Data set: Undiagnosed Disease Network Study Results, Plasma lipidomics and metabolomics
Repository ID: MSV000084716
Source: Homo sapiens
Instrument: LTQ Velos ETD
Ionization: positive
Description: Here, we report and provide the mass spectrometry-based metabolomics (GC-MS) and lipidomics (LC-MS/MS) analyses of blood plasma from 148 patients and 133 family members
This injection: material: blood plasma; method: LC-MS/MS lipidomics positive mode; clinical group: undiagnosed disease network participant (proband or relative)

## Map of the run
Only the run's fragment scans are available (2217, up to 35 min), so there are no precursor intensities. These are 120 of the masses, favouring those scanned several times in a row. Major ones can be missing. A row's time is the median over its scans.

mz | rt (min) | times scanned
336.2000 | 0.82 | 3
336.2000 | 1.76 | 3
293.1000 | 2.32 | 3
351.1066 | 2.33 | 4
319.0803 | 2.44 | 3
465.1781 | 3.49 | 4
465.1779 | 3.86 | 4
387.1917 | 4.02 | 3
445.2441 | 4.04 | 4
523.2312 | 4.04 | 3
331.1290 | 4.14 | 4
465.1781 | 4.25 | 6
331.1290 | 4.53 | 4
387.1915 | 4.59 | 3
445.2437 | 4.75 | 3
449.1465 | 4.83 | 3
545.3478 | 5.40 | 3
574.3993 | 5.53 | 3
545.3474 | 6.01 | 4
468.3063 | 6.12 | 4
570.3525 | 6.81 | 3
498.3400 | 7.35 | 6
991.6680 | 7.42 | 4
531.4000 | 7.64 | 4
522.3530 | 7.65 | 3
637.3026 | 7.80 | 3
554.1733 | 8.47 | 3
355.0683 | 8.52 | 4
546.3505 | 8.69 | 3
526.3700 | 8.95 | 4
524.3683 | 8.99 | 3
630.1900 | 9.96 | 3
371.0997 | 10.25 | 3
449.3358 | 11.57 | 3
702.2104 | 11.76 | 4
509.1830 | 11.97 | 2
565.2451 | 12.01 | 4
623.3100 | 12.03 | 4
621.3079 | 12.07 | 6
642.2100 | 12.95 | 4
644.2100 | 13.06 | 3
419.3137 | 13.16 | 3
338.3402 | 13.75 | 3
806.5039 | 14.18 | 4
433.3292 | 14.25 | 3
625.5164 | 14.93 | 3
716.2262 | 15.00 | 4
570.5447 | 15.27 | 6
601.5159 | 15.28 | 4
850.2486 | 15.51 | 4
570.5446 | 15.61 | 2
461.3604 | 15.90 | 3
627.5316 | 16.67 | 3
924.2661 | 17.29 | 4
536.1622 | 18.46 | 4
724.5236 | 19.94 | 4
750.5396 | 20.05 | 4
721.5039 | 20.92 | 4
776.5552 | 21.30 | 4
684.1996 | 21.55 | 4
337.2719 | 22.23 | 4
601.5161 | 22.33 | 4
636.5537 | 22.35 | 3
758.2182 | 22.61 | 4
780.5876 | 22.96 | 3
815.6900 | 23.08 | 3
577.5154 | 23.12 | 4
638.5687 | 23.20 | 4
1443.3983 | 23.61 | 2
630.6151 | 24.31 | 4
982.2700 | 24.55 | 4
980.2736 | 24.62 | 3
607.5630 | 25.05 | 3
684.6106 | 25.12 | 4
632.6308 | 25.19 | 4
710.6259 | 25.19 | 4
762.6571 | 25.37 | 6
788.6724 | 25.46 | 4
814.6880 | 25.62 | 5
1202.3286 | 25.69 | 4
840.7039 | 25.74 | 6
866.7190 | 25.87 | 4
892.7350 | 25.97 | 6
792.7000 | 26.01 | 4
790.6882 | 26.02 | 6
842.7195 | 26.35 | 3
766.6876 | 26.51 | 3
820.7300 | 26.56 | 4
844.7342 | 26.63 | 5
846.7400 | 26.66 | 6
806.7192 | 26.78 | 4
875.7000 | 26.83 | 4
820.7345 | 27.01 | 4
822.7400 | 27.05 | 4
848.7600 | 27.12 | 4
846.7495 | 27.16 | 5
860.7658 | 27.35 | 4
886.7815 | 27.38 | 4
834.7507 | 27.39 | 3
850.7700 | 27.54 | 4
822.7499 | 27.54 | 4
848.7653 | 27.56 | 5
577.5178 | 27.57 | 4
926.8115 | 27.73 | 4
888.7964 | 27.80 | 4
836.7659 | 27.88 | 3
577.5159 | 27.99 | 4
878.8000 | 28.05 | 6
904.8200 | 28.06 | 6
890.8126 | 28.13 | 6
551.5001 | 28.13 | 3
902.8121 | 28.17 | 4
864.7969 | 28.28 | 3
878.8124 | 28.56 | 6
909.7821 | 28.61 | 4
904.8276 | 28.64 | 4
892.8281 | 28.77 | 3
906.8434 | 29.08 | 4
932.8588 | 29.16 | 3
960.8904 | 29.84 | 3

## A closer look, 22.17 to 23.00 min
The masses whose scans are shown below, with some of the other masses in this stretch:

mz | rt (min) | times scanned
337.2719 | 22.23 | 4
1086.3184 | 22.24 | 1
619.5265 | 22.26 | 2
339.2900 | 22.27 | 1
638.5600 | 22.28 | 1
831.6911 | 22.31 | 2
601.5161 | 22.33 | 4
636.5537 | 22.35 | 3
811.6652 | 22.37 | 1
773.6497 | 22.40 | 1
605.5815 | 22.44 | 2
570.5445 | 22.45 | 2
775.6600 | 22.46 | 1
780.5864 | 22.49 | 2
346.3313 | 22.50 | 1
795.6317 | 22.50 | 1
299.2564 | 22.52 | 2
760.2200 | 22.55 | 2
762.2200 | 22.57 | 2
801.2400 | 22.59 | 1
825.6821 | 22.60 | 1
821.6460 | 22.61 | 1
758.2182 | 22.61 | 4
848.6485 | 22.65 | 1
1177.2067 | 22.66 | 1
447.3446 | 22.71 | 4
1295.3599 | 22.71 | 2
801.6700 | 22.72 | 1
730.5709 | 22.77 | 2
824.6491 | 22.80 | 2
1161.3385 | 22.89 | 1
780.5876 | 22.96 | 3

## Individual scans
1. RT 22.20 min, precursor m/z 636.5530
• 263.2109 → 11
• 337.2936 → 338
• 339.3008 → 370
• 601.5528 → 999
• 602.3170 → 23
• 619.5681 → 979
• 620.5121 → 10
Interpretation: Reads as inorganic or metal-containing ion. (p = 0.80)

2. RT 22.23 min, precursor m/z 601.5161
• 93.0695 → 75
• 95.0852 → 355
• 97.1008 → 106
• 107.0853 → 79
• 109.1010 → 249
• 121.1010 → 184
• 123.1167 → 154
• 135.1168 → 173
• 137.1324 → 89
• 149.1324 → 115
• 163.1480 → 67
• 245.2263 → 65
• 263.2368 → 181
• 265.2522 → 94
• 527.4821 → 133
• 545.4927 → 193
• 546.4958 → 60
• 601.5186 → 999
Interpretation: Tentative composition C39H69O4+. (p = 0.85).
Annotated peaks:
- 601.5186 = C39H69O4+ precursor
- 545.4927 = C36H65O3+ (C3H4O lost)
- 527.4821 = C36H63O2+ (C3H6O2 lost)
- 265.2522 = C18H33O+
- 263.2368 = C18H31O+
- 245.2263 = C18H29+
- 163.1480 = C12H19+
- 149.1324 = C11H17+
- 137.1324 = C10H17+
- 135.1168 = C10H15+
- 123.1167 = C9H15+
- 121.1010 = C9H13+
- 109.1010 = C8H13+
- 107.0853 = C8H11+
- 97.1008 = C7H13+
- 95.0852 = C7H11+
- 93.0695 = C7H9+

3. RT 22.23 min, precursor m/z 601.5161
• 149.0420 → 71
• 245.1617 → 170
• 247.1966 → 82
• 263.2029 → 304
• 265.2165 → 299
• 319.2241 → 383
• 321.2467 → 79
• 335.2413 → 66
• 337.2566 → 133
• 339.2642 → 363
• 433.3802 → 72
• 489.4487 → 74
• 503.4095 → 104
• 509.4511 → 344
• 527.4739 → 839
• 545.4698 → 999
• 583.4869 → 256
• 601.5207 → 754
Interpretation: Tentative composition C39H69O4+. A better scan would help confirm this.

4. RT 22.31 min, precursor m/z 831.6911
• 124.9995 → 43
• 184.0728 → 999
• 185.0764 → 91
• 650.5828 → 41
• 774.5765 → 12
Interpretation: Likely formula C47H95N2O7P ([M+H]+, ion C47H96N2O7P+). (p = 0.85).
Annotated peaks:
- 650.5828 = C37H81NO5P+
- 184.0728 = C5H15NO4P+
- 124.9995 = C2H6O4P+

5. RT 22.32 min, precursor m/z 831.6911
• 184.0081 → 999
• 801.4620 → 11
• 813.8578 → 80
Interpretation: Tentative composition C47H96N2O7P+. A better scan would help confirm this.

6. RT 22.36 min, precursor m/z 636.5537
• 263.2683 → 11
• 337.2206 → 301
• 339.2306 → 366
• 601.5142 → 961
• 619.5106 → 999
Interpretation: Composition C39H74NO5+; not identified further. A better scan would help confirm this.

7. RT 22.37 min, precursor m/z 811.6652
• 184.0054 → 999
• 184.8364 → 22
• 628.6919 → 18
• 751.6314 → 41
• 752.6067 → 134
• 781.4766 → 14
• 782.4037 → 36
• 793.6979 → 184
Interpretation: Tentative composition C47H92N2O6P+. A better scan would help confirm this. Some main peaks are unassigned, so the spectrum may be mixed.

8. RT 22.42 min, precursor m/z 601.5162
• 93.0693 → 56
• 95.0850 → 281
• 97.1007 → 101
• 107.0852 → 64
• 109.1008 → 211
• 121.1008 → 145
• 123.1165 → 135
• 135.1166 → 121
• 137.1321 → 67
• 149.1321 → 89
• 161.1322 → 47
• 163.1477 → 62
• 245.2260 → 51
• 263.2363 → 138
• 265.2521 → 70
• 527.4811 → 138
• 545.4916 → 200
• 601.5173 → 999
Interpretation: Tentative composition C39H69O4+. (p = 0.85).
Annotated peaks:
- 601.5173 = C39H69O4+ precursor
- 545.4916 = C36H65O3+ (C3H4O lost)
- 527.4811 = C36H63O2+ (C3H6O2 lost)
- 265.2521 = C18H33O+
- 263.2363 = C18H31O+
- 245.2260 = C18H29+
- 163.1477 = C12H19+
- 161.1322 = C12H17+
- 149.1321 = C11H17+
- 137.1321 = C10H17+
- 135.1166 = C10H15+
- 123.1165 = C9H15+
- 121.1008 = C9H13+
- 109.1008 = C8H13+
- 107.0852 = C8H11+
- 97.1007 = C7H13+
- 95.0850 = C7H11+
- 93.0693 = C7H9+

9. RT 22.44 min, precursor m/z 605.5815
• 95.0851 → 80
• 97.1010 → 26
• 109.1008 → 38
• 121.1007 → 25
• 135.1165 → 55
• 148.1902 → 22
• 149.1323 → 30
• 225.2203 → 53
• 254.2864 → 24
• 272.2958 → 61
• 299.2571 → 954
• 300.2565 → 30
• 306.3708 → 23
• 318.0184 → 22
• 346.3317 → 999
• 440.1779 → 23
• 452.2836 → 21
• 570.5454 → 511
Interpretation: Precursor loses H2O + NH3 to 570.5454. By mass alone: 135.1165 C10H15+, 95.0851 C7H11+. Formula: undetermined. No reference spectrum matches.

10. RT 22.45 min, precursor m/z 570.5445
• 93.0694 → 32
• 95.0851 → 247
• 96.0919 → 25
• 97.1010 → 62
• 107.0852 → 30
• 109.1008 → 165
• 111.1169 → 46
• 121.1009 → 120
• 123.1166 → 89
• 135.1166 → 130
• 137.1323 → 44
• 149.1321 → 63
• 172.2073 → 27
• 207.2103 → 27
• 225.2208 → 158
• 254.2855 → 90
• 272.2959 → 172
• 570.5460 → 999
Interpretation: By mass alone: 149.1321 C11H17+, 137.1323 C10H17+, 135.1166 C10H15+, 123.1166 C9H15+, 121.1009 C9H13+, 111.1169 C8H15+, 109.1008 C8H13+, 107.0852 C8H11+, 97.1010 C7H13+, 95.0851 C7H11+, 93.0694 C7H9+. Formula: undetermined. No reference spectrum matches.

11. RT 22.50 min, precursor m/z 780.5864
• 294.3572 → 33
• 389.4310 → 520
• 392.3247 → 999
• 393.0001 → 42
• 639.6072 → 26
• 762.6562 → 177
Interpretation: Tentative composition C45H83NO7P+.

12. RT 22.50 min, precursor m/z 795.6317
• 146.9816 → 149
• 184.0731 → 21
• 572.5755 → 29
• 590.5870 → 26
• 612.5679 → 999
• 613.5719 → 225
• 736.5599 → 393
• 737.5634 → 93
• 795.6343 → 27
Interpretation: Likely formula C44H89N2O6P ([M+Na]+, ion C44H89N2NaO6P+). (p = 0.78). Likely class: Sphingolipids.
Annotated peaks:
- 795.6343 = C44H89N2NaO6P+ precursor
- 736.5599 = C41H80NNaO6P+ (C3H9N lost)
- 146.9816 = C2H5NaO4P+

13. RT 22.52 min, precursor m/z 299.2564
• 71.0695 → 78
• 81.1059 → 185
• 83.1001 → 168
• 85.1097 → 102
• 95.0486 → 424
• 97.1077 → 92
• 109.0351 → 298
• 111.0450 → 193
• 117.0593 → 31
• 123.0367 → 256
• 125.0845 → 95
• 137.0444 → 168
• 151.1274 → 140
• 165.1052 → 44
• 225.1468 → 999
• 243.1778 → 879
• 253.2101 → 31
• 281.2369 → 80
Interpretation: Tentative composition C18H35O3+. Some main peaks are unassigned, so the spectrum may be mixed.

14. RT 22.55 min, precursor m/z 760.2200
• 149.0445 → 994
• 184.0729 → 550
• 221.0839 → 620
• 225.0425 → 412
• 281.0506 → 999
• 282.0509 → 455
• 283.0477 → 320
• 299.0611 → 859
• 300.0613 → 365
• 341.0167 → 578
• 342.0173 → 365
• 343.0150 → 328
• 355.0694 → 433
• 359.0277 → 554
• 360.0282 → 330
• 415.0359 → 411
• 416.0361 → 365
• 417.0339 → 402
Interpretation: By mass alone: 149.0445 C5H9O5+. Formula: undetermined. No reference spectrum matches.

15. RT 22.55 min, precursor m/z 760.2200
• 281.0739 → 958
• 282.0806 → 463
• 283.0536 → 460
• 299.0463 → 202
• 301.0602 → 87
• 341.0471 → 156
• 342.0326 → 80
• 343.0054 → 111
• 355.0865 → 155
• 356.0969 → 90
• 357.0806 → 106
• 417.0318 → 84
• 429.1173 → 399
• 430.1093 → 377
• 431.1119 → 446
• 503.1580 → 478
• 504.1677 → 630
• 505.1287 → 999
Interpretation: Reads as siloxane background ion. A better scan would help confirm this. (p = 0.93)

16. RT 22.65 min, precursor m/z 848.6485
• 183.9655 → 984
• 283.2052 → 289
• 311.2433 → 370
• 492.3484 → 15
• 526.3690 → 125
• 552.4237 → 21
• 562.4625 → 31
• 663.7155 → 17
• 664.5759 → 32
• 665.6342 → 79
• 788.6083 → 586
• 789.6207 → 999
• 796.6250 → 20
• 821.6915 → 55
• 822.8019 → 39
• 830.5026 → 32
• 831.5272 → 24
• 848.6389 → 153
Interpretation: Tentative composition C50H91NO7P+. A better scan would help confirm this.

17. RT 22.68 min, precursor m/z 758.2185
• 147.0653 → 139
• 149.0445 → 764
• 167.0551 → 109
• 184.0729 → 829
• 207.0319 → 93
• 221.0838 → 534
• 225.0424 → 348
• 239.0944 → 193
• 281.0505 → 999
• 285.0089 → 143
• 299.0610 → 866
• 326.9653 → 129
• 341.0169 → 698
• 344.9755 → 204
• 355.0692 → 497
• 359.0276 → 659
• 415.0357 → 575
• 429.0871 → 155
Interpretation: By mass alone: 149.0445 C5H9O5+, 147.0653 C6H11O4+. Formula: undetermined. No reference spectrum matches.

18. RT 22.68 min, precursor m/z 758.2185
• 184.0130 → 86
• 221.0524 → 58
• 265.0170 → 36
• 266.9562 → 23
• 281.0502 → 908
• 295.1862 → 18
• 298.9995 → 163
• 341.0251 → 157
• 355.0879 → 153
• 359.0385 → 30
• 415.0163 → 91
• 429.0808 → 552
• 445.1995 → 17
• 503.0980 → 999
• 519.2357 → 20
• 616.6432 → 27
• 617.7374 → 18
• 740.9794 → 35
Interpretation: Reads as siloxane background ion. (p = 0.95)

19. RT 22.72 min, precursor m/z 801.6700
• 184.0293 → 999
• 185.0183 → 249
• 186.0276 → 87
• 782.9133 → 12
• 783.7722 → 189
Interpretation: Tentative composition C46H92N2O6P+. The selected precursor is its M+2 isotope peak.

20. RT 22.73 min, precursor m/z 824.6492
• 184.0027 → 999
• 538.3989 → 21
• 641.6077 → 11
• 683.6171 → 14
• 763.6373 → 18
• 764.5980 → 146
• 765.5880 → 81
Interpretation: Likely formula C48H90NO7P ([M+H]+, ion C48H91NO7P+). A better scan would help confirm this. (p = 0.73)

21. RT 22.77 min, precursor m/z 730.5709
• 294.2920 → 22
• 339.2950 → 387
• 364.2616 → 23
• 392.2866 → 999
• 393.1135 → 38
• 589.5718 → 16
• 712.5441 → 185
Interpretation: Composition C41H81NO7P+; not identified further. A better scan would help confirm this.

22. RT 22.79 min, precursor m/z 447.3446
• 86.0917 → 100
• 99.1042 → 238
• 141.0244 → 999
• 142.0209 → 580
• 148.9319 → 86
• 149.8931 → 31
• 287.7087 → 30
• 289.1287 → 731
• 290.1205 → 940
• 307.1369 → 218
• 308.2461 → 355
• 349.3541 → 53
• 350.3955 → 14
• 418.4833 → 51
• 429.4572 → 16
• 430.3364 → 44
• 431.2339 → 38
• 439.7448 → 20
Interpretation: Tentative composition C28H47O4+. A better scan would help confirm this. Some main peaks are unassigned, so the spectrum may be mixed.

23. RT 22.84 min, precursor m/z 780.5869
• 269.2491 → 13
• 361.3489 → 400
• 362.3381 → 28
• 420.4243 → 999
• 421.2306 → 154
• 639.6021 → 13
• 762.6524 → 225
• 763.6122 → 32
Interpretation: Tentative composition C45H83NO7P+. Some main peaks are unassigned, so the spectrum may be mixed.

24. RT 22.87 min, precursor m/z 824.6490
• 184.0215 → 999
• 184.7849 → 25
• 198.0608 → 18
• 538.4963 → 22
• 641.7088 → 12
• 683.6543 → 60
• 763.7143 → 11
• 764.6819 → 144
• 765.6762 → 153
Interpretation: Tentative composition C48H91NO7P+. A better scan would help confirm this. Some main peaks are unassigned, so the spectrum may be mixed.

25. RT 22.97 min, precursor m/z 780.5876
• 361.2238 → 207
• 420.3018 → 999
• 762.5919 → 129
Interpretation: Tentative composition C45H83NO7P+. A better scan would help confirm this. (p = 0.80).
Annotated peaks:
- 361.2238 = C21H31NO4+•

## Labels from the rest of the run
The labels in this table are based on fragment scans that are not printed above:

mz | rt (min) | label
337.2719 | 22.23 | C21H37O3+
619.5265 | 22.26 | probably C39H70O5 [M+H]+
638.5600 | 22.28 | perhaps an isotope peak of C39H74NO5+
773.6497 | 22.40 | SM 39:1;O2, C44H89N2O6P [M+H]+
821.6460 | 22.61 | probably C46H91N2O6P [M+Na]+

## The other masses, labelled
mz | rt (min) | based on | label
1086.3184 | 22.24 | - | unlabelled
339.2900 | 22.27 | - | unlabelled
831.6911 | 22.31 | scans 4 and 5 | probably C47H95N2O7P [M+H]+
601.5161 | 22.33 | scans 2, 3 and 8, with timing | probably [M+H-H2O]+ of the molecule that gives 619.5265 (C39H70O5)
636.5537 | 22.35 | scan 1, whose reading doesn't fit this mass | unlabelled
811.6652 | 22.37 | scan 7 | tentatively C47H92N2O6P+ (the spectrum may be mixed)
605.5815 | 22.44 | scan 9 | unlabelled
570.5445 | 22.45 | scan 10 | unlabelled
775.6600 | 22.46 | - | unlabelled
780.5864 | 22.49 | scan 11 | tentatively C45H83NO7P+
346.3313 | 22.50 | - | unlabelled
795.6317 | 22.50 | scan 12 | probably C44H89N2O6P [M+Na]+
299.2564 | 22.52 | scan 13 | tentatively C18H35O3+ (the spectrum may be mixed)
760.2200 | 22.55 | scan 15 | probably a siloxane background ion
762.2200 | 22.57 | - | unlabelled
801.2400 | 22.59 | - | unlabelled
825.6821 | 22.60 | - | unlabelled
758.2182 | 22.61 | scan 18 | probably a siloxane background ion
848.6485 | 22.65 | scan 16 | tentatively C50H91NO7P+
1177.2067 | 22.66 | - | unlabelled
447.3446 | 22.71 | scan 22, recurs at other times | tentatively C28H47O4+ (the spectrum may be mixed) (perhaps background, or a peak's tail)
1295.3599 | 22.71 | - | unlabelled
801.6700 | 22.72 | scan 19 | perhaps an isotope peak of C46H92N2O6P+
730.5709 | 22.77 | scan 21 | probably C41H81NO7P+
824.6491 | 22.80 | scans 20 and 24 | probably C48H90NO7P [M+H]+
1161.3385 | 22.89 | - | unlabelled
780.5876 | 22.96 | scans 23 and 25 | tentatively C45H83NO7P+ (the spectrum may be mixed)

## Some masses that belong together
- At 22.26 min, 2 masses probably come from one molecule, C39H70O5: 619.5265 [M+H]+ and 601.5161 [M+H-H2O]+.